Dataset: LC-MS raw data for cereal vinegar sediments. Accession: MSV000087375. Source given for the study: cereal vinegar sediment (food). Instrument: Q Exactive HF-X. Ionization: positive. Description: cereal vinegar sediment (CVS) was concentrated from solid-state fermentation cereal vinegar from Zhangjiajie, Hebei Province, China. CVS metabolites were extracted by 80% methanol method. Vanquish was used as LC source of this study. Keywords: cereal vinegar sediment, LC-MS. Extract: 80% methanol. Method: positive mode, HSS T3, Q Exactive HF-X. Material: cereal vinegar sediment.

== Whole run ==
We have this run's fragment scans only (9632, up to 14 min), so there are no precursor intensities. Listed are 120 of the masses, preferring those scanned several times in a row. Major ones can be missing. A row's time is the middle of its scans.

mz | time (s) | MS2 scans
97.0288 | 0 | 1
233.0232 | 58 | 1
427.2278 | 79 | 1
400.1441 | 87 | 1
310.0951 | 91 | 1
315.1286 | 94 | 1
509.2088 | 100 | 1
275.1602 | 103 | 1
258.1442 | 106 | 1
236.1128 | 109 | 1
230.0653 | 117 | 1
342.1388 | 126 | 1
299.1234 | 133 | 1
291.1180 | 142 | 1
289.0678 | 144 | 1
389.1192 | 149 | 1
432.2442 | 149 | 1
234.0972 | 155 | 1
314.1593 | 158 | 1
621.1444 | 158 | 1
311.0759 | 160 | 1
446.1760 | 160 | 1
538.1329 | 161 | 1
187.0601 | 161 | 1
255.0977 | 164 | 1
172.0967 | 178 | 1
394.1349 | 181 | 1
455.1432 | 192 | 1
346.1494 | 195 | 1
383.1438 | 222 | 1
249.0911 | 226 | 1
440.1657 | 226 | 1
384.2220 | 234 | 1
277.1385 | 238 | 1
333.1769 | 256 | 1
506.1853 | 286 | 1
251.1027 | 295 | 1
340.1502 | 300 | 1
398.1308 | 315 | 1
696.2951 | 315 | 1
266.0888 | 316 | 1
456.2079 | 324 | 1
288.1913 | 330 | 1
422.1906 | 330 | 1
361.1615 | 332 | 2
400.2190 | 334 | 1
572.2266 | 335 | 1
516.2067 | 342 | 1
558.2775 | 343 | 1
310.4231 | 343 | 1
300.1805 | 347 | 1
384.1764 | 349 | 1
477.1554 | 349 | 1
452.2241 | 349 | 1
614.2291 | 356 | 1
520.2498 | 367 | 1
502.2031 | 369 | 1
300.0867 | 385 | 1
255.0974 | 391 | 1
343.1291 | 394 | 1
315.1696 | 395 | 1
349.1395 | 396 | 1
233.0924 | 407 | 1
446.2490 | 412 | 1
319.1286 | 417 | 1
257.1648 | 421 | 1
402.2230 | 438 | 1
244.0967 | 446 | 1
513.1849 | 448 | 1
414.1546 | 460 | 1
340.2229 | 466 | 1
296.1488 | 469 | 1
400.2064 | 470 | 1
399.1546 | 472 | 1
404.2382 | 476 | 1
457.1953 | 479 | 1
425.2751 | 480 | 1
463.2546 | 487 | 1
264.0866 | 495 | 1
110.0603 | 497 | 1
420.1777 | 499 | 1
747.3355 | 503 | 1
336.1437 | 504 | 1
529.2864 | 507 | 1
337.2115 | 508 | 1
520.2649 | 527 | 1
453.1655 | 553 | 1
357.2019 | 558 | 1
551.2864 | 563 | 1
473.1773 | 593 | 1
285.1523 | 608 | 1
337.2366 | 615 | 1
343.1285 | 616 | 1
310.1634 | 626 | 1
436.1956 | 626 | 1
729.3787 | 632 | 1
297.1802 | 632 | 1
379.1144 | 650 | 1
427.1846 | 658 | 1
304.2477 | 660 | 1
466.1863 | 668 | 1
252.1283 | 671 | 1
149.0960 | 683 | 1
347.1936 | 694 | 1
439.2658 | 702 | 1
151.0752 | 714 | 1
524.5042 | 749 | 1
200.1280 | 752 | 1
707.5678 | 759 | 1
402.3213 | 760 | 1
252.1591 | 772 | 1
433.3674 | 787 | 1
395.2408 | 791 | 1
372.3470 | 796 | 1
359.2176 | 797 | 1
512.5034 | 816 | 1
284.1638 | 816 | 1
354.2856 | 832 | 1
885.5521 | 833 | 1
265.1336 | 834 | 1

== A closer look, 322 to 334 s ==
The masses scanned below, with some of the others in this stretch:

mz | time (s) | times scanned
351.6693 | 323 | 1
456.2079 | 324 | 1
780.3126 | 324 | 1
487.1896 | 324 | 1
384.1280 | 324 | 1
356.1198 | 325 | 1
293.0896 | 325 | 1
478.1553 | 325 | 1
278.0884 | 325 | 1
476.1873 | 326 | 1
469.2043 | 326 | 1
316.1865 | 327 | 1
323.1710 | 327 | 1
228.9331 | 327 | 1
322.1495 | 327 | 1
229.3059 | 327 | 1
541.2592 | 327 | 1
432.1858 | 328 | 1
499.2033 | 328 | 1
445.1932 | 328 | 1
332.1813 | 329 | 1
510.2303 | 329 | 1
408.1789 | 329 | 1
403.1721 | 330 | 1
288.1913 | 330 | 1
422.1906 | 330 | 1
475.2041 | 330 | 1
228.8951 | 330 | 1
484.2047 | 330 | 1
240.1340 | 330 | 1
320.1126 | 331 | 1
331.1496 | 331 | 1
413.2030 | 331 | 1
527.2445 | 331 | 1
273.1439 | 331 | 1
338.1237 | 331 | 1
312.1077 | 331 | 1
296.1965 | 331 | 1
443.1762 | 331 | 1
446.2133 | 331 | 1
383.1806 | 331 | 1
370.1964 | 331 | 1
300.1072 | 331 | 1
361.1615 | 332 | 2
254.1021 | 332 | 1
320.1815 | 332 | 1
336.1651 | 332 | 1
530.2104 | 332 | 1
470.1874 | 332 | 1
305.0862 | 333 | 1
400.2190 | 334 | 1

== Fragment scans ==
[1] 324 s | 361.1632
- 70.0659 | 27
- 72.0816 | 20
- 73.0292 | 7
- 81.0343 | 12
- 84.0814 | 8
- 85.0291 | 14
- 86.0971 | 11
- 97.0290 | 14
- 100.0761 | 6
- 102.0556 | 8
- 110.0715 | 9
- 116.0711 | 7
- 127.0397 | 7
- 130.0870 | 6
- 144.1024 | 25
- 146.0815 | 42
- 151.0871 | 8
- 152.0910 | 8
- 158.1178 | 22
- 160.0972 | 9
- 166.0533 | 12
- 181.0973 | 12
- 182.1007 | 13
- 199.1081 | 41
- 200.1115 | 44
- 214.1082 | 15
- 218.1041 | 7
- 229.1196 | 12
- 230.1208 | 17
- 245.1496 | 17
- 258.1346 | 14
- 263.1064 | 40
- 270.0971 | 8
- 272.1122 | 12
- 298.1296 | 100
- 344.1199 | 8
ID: Small ions: 158.1178 C8H16NO2+, 146.0815 C6H12NO3+, 144.1024 C7H14NO2+, 72.0816 C4H10N+, 70.0659 C4H8N+. Commonly read as 70.0659 (proline immonium), though other structures fit.

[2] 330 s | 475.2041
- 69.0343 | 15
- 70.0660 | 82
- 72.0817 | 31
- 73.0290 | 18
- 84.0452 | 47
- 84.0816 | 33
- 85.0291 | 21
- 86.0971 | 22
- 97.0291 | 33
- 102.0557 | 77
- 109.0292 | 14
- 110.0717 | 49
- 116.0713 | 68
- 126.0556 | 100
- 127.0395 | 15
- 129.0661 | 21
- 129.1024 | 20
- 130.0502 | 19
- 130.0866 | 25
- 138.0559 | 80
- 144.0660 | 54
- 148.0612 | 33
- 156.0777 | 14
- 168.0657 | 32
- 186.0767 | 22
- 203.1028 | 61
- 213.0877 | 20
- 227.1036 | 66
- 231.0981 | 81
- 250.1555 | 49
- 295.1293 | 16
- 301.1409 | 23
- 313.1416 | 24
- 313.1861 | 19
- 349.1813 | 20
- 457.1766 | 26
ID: Small ions: 138.0559 C7H8NO2+, 126.0556 C6H8NO2+, 116.0713 C5H10NO2+, 102.0557 C4H8NO2+, 70.0660 C4H8N+. Commonly read as 70.0660 (proline immonium), though other structures fit.

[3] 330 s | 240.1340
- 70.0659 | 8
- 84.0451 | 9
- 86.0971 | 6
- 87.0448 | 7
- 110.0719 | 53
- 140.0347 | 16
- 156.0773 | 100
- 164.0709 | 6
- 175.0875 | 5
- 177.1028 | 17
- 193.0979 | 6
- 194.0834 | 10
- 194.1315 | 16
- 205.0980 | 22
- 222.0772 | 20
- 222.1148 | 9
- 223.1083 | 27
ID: Ion C11H18N3O3+, likely [M+H]+ of C11H17N3O3; structure open.

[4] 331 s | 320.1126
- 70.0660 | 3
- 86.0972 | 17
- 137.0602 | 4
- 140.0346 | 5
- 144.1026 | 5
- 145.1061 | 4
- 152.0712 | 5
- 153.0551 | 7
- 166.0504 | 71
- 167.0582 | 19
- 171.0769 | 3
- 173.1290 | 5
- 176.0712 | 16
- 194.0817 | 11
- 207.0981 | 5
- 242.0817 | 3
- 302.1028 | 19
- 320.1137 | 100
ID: The ion is C16H18NO6+.

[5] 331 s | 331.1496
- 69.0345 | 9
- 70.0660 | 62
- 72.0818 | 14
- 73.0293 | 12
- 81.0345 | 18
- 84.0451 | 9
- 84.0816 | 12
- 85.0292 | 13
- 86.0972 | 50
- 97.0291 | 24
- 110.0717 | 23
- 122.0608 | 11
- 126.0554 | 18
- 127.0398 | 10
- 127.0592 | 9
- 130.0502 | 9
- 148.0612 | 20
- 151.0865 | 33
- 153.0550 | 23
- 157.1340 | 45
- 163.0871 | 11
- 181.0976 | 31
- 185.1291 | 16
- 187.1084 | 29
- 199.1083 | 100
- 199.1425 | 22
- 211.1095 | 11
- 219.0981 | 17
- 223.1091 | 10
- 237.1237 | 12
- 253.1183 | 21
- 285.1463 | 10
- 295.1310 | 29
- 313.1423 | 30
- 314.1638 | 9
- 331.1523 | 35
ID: Ion C14H23N2O7+, likely [M+H]+ of C14H22N2O7; structure open.

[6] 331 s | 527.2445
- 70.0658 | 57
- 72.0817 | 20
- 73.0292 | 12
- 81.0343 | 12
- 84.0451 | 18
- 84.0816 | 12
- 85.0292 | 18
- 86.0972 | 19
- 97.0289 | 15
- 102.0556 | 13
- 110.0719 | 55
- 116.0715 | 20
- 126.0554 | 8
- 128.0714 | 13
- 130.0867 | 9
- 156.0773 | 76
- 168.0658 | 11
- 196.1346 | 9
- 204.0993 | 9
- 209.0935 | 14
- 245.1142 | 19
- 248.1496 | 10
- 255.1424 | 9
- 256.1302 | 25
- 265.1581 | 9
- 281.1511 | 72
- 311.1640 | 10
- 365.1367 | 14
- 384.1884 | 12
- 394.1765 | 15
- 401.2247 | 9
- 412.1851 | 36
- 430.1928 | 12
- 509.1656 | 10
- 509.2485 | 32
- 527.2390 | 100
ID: Small ions: 156.0773 C6H10N3O2+, 116.0715 C5H10NO2+, 110.0719 C5H8N3+, 86.0972 C5H12N+, 70.0658 C4H8N+. Commonly read as 110.0719 (histidine immonium), 86.0972 (leucine or isoleucine immonium), 70.0658 (proline immonium), though other structures fit.

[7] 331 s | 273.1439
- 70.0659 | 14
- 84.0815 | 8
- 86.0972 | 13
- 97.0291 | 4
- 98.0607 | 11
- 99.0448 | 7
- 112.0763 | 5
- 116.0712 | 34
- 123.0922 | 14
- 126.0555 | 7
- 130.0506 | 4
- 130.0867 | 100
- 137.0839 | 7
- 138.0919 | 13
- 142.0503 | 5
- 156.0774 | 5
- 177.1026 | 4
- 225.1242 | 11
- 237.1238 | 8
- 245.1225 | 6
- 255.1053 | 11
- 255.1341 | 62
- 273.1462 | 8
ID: Ion C12H21N2O5+, likely [M+H]+ of C12H20N2O5; structure open. Class: Carboxylic acids and derivatives.

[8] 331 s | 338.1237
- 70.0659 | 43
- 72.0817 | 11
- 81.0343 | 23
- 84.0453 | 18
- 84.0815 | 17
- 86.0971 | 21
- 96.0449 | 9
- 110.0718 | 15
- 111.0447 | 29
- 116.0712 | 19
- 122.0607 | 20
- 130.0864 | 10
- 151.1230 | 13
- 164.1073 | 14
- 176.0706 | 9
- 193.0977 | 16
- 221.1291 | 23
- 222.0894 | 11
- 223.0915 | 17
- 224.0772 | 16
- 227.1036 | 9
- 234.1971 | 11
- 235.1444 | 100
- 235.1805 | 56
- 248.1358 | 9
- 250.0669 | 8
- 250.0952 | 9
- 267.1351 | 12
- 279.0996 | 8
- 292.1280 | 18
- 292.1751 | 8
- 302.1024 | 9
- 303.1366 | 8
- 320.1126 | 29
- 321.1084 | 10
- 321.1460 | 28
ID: Small ions: 122.0607 C7H8NO+, 111.0447 C6H7O2+, 86.0971 C5H12N+, 81.0343 C5H5O+, 70.0659 C4H8N+. Commonly read as 86.0971 (leucine or isoleucine immonium), 70.0659 (proline immonium), though other structures fit.

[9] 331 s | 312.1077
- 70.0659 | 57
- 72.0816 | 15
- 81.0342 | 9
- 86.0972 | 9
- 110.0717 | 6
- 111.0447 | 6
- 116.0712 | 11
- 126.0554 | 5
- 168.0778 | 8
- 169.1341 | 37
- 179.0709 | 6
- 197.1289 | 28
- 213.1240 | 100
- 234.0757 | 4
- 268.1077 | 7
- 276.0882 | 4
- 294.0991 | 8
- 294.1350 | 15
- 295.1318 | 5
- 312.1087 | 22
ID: The ion is C14H18NO7+. Another ion of the same compound would help confirm this. Much of the strong signal is not assigned to this ion.

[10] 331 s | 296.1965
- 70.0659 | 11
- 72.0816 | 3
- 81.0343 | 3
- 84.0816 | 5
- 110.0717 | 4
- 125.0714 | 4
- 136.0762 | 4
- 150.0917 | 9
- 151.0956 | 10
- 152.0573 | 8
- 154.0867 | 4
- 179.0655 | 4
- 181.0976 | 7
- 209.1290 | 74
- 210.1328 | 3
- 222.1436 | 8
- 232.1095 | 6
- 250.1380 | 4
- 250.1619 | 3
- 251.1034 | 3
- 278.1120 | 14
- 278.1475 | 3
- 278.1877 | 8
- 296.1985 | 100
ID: C15H26N3O3+ fits the precursor's mass; [M+H]+ of C15H25N3O3. Structure not assigned.

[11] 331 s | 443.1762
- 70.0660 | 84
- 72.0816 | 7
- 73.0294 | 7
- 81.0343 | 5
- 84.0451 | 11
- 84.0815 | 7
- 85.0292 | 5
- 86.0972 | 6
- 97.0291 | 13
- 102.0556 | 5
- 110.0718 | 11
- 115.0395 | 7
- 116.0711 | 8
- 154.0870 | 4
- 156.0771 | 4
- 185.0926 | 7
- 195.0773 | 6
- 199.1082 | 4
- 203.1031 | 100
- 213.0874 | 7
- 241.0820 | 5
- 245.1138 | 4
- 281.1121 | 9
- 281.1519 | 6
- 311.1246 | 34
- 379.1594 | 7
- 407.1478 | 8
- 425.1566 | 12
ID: Small ions: 116.0711 C5H10NO2+, 110.0718 C5H8N3+, 97.0291 C5H5O2+, 84.0451 C4H6NO+, 70.0660 C4H8N+. Commonly read as 70.0660 (proline immonium), though other structures fit.

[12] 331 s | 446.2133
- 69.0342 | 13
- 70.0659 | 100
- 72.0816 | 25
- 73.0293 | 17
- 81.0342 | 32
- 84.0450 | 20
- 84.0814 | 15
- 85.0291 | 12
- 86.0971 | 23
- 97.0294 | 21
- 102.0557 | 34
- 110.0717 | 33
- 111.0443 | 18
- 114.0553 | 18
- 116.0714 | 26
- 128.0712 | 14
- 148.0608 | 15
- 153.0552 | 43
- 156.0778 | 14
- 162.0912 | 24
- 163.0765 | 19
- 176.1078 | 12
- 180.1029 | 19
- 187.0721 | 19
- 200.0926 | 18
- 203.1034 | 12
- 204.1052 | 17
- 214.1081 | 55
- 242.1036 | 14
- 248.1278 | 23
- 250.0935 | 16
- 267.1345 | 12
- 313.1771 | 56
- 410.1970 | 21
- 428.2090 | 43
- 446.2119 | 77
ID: Candidate ion formulas, none certain: C19H32N3O9+, score 0.31. Small ions: 153.0552 C8H9O3+, 110.0717 C5H8N3+, 102.0557 C4H8NO2+, 81.0342 C5H5O+, 70.0659 C4H8N+. Commonly read as 110.0717 (histidine immonium), 70.0659 (proline immonium), though other structures fit.

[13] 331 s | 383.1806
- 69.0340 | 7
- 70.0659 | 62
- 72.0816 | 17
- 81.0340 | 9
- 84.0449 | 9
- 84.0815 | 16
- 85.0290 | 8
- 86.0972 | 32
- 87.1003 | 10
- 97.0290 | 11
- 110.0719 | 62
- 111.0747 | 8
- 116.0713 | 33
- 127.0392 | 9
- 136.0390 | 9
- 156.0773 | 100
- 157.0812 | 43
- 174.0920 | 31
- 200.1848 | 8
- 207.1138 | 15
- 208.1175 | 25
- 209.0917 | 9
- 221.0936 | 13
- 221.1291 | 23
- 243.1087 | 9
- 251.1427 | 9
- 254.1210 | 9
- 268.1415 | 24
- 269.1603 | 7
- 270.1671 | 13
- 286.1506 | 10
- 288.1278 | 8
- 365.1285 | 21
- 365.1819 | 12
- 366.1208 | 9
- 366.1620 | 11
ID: Neutral losses: C6H10O5 to 221.1291. Small ions: 156.0773 C6H10N3O2+, 116.0713 C5H10NO2+, 110.0719 C5H8N3+, 86.0972 C5H12N+, 70.0659 C4H8N+. Commonly read as 110.0719 (histidine immonium), 86.0972 (leucine or isoleucine immonium), 70.0659 (proline immonium), though other structures fit.

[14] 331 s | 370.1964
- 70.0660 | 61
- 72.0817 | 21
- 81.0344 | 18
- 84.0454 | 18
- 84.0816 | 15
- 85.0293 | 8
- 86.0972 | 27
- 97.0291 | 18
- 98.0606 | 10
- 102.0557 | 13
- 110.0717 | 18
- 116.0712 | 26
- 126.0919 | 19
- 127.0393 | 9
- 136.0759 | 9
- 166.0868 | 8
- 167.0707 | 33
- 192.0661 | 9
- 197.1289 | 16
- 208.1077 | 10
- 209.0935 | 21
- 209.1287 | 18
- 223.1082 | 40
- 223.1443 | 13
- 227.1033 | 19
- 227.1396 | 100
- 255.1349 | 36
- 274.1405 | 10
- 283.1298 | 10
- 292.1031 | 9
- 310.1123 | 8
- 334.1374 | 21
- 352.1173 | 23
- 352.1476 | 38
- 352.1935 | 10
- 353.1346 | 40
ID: Tentative composition C17H28N3O6+.

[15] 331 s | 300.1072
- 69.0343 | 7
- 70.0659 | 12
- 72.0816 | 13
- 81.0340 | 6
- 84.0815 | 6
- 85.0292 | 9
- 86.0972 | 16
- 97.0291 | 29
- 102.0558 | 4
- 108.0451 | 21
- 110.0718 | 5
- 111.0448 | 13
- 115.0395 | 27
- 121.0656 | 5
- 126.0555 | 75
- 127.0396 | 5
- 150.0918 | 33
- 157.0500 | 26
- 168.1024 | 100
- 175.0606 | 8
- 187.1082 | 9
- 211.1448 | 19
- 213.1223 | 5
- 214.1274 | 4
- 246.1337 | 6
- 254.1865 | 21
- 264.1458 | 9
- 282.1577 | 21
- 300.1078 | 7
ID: Ion C13H18NO7+, likely [M+H]+ of C13H17NO7; structure open.

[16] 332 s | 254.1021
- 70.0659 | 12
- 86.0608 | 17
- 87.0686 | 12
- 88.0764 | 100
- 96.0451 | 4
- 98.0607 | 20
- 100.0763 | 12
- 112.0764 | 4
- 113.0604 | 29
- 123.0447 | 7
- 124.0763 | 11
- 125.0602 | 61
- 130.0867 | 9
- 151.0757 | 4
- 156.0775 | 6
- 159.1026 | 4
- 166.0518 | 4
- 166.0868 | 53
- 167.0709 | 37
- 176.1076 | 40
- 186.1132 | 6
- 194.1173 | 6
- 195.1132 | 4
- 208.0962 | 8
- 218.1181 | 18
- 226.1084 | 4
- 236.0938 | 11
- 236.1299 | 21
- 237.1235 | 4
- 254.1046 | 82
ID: The ion is C12H16NO5+.

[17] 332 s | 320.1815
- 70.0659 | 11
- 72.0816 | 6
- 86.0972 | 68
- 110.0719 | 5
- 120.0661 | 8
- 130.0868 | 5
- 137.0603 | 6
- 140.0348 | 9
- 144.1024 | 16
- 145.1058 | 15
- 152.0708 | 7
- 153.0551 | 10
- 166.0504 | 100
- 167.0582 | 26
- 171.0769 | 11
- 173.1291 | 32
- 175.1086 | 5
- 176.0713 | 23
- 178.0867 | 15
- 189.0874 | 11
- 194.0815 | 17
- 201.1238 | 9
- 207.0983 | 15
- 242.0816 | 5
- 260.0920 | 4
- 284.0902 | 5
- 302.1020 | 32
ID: Tentative composition C13H26N3O6+. Another ion of the same compound would help confirm this.

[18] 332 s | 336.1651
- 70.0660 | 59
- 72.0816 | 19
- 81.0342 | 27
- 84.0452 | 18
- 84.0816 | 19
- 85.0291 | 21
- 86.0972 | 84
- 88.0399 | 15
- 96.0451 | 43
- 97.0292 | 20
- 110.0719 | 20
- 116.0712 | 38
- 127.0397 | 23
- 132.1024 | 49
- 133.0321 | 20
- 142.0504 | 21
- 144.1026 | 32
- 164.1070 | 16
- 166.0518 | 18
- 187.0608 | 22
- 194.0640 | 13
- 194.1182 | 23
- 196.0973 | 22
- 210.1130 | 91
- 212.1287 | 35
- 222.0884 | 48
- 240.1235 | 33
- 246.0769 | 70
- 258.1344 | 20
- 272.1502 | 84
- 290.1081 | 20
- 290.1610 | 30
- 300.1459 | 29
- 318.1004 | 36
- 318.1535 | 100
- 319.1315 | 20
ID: Ion C14H26NO8+, likely [M+H]+ of C14H25NO8; structure open.

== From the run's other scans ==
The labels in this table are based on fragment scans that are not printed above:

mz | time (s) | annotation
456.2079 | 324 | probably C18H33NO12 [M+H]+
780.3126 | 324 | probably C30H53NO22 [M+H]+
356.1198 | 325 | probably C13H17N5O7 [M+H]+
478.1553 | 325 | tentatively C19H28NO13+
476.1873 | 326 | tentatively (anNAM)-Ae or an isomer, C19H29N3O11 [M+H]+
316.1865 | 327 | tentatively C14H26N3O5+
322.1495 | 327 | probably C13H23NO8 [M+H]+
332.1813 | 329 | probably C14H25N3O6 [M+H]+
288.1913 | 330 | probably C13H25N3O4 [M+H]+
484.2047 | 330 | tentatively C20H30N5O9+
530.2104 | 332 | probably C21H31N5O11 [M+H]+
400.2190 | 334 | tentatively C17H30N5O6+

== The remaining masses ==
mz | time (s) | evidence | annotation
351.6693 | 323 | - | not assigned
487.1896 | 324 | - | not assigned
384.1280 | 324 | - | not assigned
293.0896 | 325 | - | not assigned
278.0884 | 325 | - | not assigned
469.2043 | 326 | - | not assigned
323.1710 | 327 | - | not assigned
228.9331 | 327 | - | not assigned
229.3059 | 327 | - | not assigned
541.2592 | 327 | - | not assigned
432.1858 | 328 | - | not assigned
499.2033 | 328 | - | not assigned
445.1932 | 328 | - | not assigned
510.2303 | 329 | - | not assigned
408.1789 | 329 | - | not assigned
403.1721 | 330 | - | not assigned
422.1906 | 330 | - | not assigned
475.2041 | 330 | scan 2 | not assigned
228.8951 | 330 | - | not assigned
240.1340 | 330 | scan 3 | probably C11H17N3O3 [M+H]+
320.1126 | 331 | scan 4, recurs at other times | C16H18NO6+ (perhaps background, or a peak's tail)
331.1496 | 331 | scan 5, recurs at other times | probably C14H22N2O7 [M+H]+ (perhaps background, or a peak's tail)
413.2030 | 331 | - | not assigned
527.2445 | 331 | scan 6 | not assigned
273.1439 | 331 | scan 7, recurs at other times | probably C12H20N2O5 [M+H]+ (perhaps background, or a peak's tail)
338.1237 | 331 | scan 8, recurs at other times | not assigned (perhaps background, or a peak's tail)
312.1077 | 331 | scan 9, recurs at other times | probably C14H18NO7+ (the spectrum may be mixed) (perhaps background, or a peak's tail)
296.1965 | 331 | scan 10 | probably C15H25N3O3 [M+H]+
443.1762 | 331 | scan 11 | not assigned
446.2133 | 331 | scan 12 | not assigned
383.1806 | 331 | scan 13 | not assigned
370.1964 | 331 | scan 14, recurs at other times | tentatively C17H28N3O6+ (perhaps background, or a peak's tail)
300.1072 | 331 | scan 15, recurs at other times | probably C13H17NO7 [M+H]+ (perhaps background, or a peak's tail)
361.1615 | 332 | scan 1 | not assigned
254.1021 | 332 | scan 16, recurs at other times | C12H16NO5+ (perhaps background, or a peak's tail)
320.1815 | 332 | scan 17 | tentatively C13H26N3O6+
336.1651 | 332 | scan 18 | probably C14H25NO8 [M+H]+
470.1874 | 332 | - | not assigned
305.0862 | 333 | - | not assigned